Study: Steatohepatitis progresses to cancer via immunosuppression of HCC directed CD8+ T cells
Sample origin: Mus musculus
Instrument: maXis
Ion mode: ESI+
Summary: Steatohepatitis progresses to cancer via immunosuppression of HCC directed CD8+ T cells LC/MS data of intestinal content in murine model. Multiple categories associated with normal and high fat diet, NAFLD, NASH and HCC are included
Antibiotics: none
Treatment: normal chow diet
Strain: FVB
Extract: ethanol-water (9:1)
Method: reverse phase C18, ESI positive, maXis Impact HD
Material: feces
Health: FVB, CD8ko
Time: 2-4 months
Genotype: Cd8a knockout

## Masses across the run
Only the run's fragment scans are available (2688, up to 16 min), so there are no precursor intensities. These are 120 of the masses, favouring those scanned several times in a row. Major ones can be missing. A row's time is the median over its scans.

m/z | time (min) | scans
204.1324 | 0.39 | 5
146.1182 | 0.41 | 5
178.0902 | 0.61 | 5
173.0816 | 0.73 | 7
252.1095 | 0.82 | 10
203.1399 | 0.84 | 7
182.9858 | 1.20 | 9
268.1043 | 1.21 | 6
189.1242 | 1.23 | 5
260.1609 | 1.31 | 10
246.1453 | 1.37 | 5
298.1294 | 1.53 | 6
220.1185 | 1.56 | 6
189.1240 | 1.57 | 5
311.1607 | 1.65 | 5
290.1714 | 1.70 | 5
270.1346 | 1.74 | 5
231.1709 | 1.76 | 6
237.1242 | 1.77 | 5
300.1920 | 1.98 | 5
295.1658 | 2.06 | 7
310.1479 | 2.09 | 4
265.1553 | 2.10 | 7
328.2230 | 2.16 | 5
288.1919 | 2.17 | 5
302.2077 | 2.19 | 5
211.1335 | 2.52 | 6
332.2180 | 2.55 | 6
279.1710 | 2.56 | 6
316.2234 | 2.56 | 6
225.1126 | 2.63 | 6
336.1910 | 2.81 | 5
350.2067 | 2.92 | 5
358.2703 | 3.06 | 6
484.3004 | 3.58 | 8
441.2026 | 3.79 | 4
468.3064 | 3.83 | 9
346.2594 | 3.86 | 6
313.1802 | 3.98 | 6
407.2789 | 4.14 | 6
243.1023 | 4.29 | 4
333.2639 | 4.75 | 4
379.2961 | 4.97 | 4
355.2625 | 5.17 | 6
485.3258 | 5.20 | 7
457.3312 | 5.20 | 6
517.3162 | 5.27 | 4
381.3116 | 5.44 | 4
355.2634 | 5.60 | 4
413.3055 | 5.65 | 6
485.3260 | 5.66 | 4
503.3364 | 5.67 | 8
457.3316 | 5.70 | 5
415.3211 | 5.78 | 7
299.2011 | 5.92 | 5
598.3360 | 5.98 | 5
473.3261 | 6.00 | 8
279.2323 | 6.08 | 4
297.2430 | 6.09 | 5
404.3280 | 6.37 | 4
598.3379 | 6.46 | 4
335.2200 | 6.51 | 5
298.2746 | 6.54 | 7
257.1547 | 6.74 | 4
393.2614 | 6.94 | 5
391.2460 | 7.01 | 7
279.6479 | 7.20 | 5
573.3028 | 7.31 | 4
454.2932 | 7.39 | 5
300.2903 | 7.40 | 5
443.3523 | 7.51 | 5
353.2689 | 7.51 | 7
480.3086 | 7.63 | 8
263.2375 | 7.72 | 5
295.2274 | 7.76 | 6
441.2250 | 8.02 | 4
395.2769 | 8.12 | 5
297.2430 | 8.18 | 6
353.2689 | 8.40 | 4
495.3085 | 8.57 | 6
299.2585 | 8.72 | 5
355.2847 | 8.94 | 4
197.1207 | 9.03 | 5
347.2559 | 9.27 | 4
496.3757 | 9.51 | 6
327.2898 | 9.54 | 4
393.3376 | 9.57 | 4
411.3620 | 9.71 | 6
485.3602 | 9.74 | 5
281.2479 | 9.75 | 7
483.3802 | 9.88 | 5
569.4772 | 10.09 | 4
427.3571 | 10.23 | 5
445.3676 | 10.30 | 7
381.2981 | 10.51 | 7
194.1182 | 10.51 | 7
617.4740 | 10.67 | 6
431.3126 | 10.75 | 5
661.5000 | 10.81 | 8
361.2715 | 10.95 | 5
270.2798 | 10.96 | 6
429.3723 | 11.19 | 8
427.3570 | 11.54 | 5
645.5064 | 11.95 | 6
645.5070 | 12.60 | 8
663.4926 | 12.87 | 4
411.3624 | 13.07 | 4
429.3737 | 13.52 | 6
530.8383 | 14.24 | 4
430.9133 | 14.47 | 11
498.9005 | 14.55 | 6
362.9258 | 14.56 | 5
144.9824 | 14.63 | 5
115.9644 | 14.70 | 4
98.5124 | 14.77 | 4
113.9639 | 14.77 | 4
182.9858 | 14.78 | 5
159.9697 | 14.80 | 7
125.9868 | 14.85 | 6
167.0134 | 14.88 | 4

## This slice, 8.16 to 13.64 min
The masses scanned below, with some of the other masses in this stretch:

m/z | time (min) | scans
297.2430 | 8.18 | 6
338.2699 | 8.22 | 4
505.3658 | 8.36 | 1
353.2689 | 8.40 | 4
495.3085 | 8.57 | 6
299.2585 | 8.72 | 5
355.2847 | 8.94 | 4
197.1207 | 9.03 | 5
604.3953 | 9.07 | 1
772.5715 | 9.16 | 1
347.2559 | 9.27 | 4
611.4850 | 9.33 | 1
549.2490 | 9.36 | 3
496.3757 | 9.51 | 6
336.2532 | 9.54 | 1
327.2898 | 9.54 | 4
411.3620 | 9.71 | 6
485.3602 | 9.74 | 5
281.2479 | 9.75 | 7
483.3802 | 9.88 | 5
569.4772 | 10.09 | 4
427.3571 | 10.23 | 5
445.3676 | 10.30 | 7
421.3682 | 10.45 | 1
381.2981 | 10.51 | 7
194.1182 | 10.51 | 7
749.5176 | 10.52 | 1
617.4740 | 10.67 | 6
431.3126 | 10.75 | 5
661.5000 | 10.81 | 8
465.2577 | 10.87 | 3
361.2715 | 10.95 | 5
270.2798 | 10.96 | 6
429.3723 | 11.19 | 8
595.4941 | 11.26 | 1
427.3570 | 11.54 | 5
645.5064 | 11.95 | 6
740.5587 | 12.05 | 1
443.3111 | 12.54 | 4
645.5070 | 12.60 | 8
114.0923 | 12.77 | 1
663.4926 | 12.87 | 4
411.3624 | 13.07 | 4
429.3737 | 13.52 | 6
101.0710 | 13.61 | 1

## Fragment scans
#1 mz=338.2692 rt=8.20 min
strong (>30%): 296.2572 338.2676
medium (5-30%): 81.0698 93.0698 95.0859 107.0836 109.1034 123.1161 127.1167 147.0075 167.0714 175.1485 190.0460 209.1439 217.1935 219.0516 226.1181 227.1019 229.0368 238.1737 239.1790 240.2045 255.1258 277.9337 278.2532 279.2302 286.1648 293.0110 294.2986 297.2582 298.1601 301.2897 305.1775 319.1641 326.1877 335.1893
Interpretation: Composition C20H36NO3+; not identified further.

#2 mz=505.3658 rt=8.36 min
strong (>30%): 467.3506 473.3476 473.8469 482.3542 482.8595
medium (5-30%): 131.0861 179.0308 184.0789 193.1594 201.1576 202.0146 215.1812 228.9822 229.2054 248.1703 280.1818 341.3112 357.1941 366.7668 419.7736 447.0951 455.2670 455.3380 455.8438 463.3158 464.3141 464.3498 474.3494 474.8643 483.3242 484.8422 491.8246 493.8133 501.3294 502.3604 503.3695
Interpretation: Small ions: 131.0861 C10H11+. No formula scored well. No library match.

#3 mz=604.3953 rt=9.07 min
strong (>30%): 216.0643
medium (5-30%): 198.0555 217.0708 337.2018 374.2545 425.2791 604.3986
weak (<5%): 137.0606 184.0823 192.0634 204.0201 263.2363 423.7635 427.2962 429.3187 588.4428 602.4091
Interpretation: Tentative formulas, best first: C31H59NO8P+, score 0.13. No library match.

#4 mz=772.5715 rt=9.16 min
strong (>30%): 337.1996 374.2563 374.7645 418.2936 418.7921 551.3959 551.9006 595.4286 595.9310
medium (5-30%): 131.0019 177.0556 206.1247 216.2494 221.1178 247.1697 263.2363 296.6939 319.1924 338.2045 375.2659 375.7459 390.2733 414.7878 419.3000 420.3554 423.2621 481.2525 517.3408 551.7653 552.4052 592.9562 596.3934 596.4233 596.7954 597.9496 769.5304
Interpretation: Tentative composition C44H79NNaO8+. This ion alone may not settle the call.

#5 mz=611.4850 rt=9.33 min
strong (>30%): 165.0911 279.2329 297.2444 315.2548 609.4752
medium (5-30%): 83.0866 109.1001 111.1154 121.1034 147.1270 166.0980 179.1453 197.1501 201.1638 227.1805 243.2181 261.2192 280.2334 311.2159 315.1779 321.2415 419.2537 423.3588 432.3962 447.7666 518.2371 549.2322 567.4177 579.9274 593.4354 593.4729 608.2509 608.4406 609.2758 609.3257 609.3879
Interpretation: Tentative composition C36H67O7+. This scan alone may not settle the call.

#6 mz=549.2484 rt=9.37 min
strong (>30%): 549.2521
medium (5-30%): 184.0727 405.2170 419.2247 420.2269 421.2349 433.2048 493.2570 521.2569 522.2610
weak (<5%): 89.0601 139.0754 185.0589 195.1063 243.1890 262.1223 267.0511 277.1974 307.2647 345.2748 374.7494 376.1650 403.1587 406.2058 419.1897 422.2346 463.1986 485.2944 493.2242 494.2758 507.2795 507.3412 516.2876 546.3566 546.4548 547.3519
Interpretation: Neutral losses: CO to 521.2569. Small ions: 89.0601 C4H9O2+. No formula scored well. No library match.

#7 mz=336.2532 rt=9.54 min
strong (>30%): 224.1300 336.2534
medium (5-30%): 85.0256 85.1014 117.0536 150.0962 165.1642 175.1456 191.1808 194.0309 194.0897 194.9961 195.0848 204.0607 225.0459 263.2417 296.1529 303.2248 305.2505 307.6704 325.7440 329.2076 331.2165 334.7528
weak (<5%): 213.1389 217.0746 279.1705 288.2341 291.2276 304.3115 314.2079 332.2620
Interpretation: Composition C20H34NO3+; not identified further.

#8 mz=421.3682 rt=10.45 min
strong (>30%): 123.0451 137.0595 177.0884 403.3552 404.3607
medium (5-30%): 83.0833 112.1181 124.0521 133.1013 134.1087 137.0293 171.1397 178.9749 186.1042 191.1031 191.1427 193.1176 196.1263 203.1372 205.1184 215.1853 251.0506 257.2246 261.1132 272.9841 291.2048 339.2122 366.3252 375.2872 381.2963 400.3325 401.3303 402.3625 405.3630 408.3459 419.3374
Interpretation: Ion C27H49O3+, likely [M+H]+ of C27H48O3; structure open. Confidence 0.82.
Assigned peaks: 123.0451 = C7H7O2+; 133.1013 = C10H13+; 137.0595 = C8H9O2+; 191.1427 = C13H19O+; 403.3552 = C27H47O2+

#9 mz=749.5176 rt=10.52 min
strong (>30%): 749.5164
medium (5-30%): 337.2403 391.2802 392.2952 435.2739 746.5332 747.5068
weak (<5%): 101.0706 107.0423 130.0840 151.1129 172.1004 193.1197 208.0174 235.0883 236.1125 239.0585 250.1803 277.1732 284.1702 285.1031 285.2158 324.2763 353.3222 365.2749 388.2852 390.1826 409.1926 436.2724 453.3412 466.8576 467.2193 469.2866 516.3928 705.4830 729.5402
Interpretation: Small ions: 151.1129 C10H15O+, 101.0706 C4H9N2O+. No formula scored well. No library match.

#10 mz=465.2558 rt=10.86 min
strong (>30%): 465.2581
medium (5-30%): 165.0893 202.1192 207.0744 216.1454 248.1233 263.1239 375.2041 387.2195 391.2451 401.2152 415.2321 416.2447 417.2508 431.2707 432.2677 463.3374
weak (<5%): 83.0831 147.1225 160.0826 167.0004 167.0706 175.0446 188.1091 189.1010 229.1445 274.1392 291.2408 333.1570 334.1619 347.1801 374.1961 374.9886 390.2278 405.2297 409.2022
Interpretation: Neutral losses: H2S to 431.2707, CH4S to 417.2508. No formula scored well. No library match.

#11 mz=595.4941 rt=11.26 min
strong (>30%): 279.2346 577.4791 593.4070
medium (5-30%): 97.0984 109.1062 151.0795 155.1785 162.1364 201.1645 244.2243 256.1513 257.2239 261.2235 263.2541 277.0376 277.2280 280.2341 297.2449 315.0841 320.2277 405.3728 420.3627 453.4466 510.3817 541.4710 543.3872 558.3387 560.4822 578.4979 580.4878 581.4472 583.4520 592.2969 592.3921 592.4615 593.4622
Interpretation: Tentative composition C36H67O6+.

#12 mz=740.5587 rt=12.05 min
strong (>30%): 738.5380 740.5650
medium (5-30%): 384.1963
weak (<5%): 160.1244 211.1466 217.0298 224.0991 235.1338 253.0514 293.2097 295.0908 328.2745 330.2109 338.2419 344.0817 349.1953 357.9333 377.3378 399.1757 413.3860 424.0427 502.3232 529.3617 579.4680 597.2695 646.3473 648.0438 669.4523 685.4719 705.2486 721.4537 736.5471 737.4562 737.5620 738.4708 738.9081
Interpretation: Tentative composition C42H79NO7P+. This scan alone may not settle the call.

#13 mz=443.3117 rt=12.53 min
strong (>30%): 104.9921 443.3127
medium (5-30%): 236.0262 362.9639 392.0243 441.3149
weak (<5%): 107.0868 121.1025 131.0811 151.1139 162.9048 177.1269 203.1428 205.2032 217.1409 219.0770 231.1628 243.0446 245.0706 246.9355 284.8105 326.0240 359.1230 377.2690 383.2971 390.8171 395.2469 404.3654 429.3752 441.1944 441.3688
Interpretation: Small ions: 131.0811 C5H11N2O2+, 121.1025 C9H13+, 107.0868 C8H11+. No formula scored well. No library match.

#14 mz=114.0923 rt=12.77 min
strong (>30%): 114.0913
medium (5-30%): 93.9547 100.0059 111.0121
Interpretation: Tentative composition C6H12NO+. This ion alone may not settle the call.

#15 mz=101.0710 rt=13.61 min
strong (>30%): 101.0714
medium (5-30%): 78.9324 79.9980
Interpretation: Tentative composition C4H9N2O+. This scan alone may not settle the call.

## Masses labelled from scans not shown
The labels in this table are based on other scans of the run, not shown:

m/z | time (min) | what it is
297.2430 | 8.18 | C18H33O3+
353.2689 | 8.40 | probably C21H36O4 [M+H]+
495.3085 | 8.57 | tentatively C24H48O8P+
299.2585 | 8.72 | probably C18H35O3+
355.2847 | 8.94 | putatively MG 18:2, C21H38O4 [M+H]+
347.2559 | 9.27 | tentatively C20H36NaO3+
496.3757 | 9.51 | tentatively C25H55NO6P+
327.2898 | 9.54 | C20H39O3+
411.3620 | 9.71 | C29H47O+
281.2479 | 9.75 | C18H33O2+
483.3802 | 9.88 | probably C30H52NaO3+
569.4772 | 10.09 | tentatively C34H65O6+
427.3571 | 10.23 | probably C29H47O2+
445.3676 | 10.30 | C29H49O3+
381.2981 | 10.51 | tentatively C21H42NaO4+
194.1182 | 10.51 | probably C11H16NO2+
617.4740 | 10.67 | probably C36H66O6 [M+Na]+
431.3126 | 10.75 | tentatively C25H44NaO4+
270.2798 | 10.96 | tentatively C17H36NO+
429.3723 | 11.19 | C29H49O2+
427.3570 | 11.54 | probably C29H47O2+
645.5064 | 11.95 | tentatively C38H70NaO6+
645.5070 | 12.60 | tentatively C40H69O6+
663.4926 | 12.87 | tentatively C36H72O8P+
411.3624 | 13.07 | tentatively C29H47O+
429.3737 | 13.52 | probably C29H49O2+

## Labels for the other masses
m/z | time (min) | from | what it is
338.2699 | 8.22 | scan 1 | probably C20H36NO3+
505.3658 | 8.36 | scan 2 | not assigned
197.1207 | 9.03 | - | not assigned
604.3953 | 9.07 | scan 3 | not assigned
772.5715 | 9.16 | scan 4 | tentatively C44H79NNaO8+
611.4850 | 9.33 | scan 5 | tentatively C36H67O7+
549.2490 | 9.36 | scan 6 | not assigned
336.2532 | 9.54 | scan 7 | probably C20H34NO3+
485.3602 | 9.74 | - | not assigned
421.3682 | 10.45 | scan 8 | probably C27H48O3 [M+H]+
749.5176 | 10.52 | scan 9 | not assigned
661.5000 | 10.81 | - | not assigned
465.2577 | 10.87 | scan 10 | not assigned
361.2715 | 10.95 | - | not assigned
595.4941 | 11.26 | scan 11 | tentatively C36H67O6+
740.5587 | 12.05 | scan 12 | tentatively C42H79NO7P+
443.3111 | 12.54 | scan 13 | not assigned
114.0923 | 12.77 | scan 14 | tentatively C6H12NO+
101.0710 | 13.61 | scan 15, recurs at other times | tentatively C4H9N2O+ (perhaps background, or a peak's tail)